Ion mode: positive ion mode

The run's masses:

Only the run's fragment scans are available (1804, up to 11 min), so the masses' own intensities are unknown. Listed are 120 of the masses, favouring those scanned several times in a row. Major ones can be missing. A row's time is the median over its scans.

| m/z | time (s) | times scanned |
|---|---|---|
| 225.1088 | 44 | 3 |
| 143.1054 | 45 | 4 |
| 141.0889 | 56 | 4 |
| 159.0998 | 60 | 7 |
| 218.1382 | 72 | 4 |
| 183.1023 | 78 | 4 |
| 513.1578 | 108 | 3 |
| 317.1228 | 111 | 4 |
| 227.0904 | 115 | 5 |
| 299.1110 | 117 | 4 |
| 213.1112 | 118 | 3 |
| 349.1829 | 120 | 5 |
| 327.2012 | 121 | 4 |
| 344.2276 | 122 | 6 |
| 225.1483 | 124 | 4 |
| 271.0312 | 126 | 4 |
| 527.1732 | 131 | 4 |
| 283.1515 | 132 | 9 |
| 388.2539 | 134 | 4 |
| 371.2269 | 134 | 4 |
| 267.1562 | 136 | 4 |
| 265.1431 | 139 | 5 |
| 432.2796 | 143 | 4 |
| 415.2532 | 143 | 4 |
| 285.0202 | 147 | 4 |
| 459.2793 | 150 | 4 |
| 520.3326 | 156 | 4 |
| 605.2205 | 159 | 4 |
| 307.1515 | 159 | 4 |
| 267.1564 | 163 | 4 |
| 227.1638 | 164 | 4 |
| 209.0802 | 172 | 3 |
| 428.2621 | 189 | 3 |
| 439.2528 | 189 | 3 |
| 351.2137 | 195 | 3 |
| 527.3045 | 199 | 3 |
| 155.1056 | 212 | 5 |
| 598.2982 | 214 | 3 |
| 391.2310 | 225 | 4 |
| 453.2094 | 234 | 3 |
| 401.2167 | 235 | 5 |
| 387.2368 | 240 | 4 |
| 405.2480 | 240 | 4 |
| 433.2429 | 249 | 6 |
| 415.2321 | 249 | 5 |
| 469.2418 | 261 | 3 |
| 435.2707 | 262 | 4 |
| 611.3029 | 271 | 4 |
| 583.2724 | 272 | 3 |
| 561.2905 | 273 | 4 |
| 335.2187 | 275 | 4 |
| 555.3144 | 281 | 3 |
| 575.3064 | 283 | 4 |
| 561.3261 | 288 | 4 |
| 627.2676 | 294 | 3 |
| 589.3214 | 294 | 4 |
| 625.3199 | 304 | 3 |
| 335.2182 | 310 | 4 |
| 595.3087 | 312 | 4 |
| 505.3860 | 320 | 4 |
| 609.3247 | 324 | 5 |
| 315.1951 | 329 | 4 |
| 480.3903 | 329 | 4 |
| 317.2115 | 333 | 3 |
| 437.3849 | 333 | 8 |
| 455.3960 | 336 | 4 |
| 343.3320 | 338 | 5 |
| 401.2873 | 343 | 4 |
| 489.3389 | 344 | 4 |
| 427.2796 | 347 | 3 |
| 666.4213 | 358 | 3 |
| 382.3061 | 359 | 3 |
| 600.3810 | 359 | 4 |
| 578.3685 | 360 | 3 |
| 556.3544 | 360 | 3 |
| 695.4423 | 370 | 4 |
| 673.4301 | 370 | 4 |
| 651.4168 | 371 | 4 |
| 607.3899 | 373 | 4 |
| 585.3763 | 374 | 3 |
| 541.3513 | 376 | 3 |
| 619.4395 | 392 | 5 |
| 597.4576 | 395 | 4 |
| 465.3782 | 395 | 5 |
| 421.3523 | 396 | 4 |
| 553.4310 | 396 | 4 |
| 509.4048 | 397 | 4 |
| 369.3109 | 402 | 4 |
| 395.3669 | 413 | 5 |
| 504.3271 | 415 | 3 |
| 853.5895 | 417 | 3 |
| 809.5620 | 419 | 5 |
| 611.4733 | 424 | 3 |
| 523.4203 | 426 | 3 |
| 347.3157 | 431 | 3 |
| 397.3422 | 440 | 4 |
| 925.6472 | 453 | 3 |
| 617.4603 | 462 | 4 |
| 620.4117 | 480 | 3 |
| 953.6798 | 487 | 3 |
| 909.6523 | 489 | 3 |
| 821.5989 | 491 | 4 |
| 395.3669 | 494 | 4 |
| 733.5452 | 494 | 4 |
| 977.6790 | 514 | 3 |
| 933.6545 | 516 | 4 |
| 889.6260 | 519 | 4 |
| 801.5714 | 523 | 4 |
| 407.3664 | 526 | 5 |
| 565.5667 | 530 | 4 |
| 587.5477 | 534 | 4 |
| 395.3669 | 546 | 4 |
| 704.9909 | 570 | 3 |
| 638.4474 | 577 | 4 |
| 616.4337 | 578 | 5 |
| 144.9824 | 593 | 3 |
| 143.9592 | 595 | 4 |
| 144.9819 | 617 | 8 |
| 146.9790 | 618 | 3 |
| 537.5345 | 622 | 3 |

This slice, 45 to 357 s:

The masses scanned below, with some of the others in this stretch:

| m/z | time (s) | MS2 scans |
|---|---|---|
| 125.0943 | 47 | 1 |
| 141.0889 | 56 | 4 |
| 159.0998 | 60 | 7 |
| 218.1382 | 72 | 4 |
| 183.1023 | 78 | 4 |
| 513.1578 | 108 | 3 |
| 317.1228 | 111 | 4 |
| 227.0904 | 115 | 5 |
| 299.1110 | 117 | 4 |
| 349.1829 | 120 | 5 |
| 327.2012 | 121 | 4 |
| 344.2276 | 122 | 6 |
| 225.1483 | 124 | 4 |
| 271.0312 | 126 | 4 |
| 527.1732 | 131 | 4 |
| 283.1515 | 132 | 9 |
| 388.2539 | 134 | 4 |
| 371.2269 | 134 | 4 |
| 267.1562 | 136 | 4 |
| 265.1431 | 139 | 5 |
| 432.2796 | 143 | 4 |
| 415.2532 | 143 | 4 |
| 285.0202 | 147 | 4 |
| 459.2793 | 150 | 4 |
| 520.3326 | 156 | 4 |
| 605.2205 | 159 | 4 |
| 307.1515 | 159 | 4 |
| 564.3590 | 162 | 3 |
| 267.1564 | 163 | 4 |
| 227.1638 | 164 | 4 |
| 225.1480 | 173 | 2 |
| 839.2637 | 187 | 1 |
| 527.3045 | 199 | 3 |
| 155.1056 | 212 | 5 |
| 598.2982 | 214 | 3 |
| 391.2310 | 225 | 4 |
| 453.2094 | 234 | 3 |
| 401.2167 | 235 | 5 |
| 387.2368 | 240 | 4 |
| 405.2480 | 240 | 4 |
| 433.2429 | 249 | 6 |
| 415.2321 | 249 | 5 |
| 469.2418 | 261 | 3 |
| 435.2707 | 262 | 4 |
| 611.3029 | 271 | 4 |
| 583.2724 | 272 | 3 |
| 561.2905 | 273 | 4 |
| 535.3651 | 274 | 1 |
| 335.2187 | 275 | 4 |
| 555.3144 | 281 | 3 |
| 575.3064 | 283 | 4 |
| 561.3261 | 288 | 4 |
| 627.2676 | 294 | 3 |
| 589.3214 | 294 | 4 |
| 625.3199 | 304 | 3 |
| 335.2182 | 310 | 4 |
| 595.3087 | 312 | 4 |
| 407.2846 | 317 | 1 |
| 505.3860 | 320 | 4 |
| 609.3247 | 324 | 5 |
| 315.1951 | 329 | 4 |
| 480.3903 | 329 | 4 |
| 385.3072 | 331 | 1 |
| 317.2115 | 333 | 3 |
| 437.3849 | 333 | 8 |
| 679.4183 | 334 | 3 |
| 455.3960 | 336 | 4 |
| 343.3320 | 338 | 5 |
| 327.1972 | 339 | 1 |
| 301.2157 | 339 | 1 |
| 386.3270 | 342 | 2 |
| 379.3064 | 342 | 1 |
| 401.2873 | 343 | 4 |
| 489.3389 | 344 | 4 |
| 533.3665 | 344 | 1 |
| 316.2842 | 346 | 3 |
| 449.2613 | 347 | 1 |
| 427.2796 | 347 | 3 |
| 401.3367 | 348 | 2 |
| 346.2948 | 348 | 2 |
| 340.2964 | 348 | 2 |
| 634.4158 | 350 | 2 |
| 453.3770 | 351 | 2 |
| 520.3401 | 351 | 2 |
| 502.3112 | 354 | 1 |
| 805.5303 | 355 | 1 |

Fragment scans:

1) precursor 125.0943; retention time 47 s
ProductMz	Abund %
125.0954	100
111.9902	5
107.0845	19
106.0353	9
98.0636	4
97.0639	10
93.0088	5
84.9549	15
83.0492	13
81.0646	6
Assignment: Precursor loses H2O to 107.0845, C2H4 to 97.0639. Small ions: 83.0492 C5H7O+.

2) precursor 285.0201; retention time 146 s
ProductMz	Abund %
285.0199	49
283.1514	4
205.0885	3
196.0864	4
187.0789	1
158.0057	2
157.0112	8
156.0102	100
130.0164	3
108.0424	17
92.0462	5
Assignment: C10H9ClN4O2S, seen as [M+H]+; assigned to Sulfachloropyridazine, Nc1ccc(S(=O)(=O)Nc2ccc(Cl)nn2)cc1.
Chance of each structure for C10H9ClN4O2S [M+H]+: Sulfachloropyridazine, Nc1ccc(S(=O)(=O)Nc2ccc(Cl)nn2)cc1, p=0.90; Sulfaclozine, Nc1ccc(S(=O)(=O)Nc2cncc(Cl)n2)cc1, p=0.04; none of these, p=0.06

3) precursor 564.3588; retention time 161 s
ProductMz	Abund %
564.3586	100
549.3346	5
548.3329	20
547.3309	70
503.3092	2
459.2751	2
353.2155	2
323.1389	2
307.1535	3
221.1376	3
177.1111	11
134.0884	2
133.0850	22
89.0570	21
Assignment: Fragment formulas: 547.3309 C24H51O13+, 307.1535 C17H23O5+, 221.1376 C10H21O5+, 133.0850 C6H13O3+. C24H50O13, seen as [M+NH4]+; assigned to dodecaethylene glycol, OCCOCCOCCOCCOCCOCCOCCOCCOCCOCCOCCOCCO. Class: Organooxygen compounds.
Chance of each structure for C24H50O13 [M+NH4]+: dodecaethylene glycol, OCCOCCOCCOCCOCCOCCOCCOCCOCCOCCOCCOCCO, p=0.93; none of these, p=0.07

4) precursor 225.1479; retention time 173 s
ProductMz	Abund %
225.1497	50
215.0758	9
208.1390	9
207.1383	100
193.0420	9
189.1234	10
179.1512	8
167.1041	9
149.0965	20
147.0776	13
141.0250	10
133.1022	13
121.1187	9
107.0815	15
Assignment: Assigned product ions: 207.1383 C13H19O2+, 149.0965 C10H13O+. The ion is C13H21O3+.

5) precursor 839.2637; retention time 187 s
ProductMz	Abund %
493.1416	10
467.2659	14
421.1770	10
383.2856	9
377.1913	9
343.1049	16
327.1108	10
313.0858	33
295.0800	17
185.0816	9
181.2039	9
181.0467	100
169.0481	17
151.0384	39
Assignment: The ion is C38H47O21+. A better scan would help confirm this.

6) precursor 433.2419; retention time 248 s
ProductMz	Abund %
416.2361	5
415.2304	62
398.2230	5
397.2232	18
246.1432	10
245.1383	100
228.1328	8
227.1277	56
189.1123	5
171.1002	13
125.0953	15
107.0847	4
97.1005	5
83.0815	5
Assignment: Assigned ions: 415.2304 C21H35O8+, 397.2232 C21H33O7+, 245.1383 C12H21O5+, 227.1277 C12H19O4+, 125.0953 C8H13O+, 97.1005 C7H13+. Ion formula probably C21H37O9+.

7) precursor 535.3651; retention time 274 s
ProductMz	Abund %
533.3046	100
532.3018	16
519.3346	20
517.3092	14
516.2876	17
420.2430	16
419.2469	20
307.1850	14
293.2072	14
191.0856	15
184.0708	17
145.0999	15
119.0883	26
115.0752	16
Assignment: Small ions: 115.0752 C6H11O2+.

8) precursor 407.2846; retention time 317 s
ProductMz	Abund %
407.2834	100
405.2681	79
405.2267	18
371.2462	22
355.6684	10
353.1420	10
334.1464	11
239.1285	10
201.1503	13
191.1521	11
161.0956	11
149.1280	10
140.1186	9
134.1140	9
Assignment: Small ions: 149.1280 C6H17N2O2+.

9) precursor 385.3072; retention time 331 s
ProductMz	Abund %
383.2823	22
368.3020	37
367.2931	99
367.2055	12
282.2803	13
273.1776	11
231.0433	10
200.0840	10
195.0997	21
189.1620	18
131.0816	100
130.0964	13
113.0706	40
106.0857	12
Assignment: Ion formula probably C21H41N2O4+. A better scan would help confirm this.

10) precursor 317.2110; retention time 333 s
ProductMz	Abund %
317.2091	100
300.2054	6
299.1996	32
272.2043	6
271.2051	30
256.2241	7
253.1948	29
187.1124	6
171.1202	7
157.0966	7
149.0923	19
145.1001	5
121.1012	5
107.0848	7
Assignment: The ion is C20H29O3+.

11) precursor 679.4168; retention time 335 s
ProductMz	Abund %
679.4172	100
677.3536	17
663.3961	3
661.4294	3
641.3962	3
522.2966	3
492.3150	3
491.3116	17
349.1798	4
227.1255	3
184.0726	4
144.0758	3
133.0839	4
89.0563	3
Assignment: Ion formula probably C39H60NaO8+. A better scan would help confirm this.

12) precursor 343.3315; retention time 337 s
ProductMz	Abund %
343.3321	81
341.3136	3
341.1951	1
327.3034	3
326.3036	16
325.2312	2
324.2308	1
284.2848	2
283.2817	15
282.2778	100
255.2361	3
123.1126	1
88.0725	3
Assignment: Precursor loses NH3 to 326.3036. The ion is C20H43N2O2+. A better scan would help confirm this.

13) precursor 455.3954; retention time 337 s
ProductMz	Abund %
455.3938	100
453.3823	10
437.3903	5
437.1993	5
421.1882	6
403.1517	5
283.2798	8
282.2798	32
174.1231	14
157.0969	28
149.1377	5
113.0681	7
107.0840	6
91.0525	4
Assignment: Small ions: 174.1231 C7H16N3O2+, 157.0969 C7H13N2O2+.

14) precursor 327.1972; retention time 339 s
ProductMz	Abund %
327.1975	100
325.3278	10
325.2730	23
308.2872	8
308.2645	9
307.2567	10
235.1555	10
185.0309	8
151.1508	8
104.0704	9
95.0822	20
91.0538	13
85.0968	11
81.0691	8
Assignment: Ion formula probably C18H31O3S+. A better scan would help confirm this.

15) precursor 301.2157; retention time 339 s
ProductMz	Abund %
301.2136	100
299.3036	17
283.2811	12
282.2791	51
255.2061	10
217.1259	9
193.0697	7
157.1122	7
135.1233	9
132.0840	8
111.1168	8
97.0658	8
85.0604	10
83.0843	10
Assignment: Small ions: 111.1168 C8H15+.

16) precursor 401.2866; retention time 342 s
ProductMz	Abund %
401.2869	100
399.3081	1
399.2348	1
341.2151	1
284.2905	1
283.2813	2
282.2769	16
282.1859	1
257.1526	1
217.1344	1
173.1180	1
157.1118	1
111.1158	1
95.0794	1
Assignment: The ion is C20H42NaO6+. Another ion of the same compound would help confirm this.

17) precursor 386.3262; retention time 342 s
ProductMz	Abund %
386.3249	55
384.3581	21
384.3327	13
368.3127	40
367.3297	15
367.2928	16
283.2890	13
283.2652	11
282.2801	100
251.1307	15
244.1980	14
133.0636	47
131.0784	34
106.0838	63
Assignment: The ion is C22H44NO4+.

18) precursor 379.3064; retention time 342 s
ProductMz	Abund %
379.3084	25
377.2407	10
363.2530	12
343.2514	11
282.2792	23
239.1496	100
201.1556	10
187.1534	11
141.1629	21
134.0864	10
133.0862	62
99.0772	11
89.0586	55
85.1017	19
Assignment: Ion C20H43O6+, likely [M+H]+ of C20H42O6; structure open. A better scan would help confirm this.
Chance of each structure for C20H42O6 [M+H]+: 2-[2-[2-[2-(2-decoxyethoxy)ethoxy]ethoxy]ethoxy]ethanol, CCCCCCCCCCOCCOCCOCCOCCOCCO, p=0.27; CC(C)CCCCCCCOCCOCCOCCOCCOCCO, p=0.11; CCCCCCC(C)CCOCCOCCOCCOCCOCCO, p=0.03; none of these, p=0.59

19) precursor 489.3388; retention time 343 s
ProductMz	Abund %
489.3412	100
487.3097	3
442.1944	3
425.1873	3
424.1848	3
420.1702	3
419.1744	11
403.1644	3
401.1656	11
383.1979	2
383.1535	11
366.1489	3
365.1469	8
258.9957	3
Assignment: Ion formula probably C24H50NaO8+. Another ion of the same compound would help confirm this.

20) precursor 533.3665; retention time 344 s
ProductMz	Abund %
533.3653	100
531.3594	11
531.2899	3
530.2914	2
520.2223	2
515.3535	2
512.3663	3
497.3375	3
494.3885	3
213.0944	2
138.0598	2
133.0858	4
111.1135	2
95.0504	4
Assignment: Precursor loses H2O to 515.3535. Small ions: 133.0858 C6H13O3+. Commonly read as 133.0858 (polyethylene glycol unit), though other structures fit.

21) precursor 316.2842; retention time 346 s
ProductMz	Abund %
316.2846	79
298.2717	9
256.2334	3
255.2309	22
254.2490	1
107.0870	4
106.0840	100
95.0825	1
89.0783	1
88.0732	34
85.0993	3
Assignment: The ion is C18H38NO3+. A better scan would help confirm this. Some main peaks are unassigned, so the spectrum may be mixed.

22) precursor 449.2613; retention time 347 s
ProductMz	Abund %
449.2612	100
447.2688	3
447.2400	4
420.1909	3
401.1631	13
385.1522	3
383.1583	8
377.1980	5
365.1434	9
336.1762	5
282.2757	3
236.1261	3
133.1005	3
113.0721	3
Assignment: Ion formula probably C22H38N2NaO6+. Another ion of the same compound would help confirm this.

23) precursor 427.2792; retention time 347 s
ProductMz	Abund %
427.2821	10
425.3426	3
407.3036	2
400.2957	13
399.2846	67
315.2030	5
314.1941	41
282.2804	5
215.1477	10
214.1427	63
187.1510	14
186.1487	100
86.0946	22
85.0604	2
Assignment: Precursor loses CO to 399.2846. Ion formula probably C22H39N2O6+. A better scan would help confirm this.

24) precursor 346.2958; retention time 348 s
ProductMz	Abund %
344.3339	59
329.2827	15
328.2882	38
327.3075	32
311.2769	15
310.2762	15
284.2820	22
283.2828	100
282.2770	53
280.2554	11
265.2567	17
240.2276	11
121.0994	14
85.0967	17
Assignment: The ion is C19H40NO4+. A better scan would help confirm this.

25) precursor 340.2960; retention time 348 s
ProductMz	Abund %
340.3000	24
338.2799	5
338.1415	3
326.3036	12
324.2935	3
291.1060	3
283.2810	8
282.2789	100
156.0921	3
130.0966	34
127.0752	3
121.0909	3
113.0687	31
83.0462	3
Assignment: Ion formula probably C19H38N3O2+. A better scan would help confirm this.

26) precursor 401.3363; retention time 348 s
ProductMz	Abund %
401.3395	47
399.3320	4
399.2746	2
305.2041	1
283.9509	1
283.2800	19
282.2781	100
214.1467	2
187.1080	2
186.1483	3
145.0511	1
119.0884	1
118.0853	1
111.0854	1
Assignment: Tentatively CCCCCCCCCCCCCCCC(=O)NCCN(CCO)CC(=O)O or a related isomer (C22H44N2O4, [M+H]+). Class: Carboxylic acids and derivatives.

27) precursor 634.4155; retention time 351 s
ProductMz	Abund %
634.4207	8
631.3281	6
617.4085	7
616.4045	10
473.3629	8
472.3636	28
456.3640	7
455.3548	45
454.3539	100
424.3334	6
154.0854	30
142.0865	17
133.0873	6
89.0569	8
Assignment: Precursor loses H2O to 616.4045, C6H10O5 to 472.3636. Small ions: 142.0865 C7H12NO2+.

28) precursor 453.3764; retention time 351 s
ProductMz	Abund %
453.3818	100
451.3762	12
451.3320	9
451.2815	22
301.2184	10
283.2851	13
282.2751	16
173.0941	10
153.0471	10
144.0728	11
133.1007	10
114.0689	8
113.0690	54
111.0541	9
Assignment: Small ions: 133.1007 C10H13+.

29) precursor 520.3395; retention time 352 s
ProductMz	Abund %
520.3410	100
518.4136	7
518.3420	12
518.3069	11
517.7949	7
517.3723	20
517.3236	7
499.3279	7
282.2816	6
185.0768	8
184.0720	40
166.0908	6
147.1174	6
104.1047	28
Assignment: Ion C26H51NO7P+, likely [M+H]+ of C26H50NO7P; structure open.

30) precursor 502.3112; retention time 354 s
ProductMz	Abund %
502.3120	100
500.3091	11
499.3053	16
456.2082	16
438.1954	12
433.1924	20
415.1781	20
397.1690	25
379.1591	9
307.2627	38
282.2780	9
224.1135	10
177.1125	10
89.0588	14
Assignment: Ion formula probably C27H45NNaO6+. A better scan would help confirm this.

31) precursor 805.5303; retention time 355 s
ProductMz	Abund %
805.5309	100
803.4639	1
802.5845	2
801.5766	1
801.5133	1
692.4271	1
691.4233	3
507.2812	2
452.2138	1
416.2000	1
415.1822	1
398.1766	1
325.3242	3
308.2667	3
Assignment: Ion formula probably C42H77O14+.

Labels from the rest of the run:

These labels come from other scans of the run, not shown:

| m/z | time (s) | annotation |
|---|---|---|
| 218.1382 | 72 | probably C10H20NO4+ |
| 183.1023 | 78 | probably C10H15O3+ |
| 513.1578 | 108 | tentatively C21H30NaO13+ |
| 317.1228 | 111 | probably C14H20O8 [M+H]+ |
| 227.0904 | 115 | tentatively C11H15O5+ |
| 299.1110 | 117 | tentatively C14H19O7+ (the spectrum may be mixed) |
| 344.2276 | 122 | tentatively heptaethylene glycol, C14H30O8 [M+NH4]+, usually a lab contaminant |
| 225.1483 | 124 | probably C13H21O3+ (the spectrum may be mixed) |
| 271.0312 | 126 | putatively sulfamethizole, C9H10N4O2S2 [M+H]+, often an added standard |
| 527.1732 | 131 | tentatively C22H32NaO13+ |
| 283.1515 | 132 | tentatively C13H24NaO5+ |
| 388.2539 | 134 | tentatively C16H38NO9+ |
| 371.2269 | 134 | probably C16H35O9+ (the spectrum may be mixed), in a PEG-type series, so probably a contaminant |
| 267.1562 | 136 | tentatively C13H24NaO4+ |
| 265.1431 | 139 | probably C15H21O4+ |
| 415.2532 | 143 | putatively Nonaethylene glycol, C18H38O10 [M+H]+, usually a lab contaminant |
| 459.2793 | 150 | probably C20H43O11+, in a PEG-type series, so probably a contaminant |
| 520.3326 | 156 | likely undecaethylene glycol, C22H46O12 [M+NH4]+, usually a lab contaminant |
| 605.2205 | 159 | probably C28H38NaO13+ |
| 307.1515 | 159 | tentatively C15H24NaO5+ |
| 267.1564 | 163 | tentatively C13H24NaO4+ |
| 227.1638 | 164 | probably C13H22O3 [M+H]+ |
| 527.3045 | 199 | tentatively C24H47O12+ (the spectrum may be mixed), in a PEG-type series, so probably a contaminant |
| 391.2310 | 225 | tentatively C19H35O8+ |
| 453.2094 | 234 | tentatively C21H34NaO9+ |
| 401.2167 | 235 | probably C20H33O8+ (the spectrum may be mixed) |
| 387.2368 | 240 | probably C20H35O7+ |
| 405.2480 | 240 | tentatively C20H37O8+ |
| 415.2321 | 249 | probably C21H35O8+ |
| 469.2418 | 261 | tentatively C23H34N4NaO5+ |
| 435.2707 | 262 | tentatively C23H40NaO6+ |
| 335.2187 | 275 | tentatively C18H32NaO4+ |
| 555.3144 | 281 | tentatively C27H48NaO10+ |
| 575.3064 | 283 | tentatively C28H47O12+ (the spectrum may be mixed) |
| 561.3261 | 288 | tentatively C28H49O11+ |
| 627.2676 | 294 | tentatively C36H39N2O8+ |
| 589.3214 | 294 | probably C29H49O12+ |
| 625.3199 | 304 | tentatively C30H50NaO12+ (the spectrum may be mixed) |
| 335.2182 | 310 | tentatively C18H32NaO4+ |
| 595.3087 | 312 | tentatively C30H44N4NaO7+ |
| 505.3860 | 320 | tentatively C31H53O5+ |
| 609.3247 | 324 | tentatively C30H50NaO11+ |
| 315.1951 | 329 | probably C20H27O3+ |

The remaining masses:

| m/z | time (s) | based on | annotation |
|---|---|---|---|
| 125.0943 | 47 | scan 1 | no label |
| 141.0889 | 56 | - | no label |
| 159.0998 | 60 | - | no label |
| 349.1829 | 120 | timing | probably [M+Na]+ of the molecule that gives 344.2276 (tentatively heptaethylene glycol), usually a lab contaminant |
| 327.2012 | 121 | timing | probably [M+H]+ of the molecule that gives 344.2276 (tentatively heptaethylene glycol), usually a lab contaminant |
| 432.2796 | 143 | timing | probably [M+NH4]+ of the molecule that gives 415.2532 (putatively Nonaethylene glycol), usually a lab contaminant |
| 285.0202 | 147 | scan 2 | Sulfachloropyridazine, C10H9ClN4O2S [M+H]+, often an added standard |
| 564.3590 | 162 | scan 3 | dodecaethylene glycol, C24H50O13 [M+NH4]+, usually a lab contaminant |
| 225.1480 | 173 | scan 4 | C13H21O3+ |
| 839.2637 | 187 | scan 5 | probably C38H47O21+ |
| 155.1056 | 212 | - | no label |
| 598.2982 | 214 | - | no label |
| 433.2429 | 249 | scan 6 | tentatively C21H37O9+ |
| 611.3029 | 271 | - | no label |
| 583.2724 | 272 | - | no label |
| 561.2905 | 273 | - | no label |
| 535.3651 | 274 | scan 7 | no label |
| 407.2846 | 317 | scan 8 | no label |
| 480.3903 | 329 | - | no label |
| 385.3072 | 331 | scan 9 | tentatively C21H41N2O4+ |
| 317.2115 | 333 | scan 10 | C20H29O3+ |
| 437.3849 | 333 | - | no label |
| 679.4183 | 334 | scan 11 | tentatively C39H60NaO8+ |
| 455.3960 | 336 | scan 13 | no label |
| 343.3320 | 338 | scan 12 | probably C20H43N2O2+ |
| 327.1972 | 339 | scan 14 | tentatively C18H31O3S+ |
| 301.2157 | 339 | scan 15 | no label |
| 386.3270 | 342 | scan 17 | probably C22H44NO4+ |
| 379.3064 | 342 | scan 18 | probably C20H42O6 [M+H]+ |
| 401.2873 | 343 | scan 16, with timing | probably [M+Na]+ of the molecule that gives 379.3064 (C20H42O6) |
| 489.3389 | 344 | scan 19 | tentatively C24H50NaO8+ |
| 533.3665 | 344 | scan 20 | no label |
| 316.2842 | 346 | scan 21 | probably C18H38NO3+ (the spectrum may be mixed) |
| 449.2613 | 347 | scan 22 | tentatively C22H38N2NaO6+ |
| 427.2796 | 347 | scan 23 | tentatively C22H39N2O6+ |
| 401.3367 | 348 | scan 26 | tentatively CCCCCCCCCCCCCCCC(=O)NCCN(CCO)CC(=O)O or an isomer, C22H44N2O4 [M+H]+, usually a lab contaminant |
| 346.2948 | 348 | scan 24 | probably C19H40NO4+ |
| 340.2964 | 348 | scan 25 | tentatively C19H38N3O2+ |
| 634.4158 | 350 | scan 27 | no label |
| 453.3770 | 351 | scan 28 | no label |
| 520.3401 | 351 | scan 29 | probably C26H50NO7P [M+H]+ |
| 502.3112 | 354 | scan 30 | tentatively C27H45NNaO6+, in a PEG-type series, so probably a contaminant |
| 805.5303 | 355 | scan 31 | tentatively C42H77O14+, in a PEG-type series, so probably a contaminant |

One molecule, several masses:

- At 122 s, 3 masses probably come from one molecule, tentatively heptaethylene glycol (C14H30O8), usually a lab contaminant: 344.2276 [M+NH4]+, 327.2012 [M+H]+ and 349.1829 [M+Na]+.
- At 143 s, 2 masses probably come from one molecule, putatively Nonaethylene glycol (C18H38O10), usually a lab contaminant: 415.2532 [M+H]+ and 432.2796 [M+NH4]+.
- At 342 s, 2 masses probably come from one molecule, C20H42O6: 379.3064 [M+H]+ and 401.2873 [M+Na]+.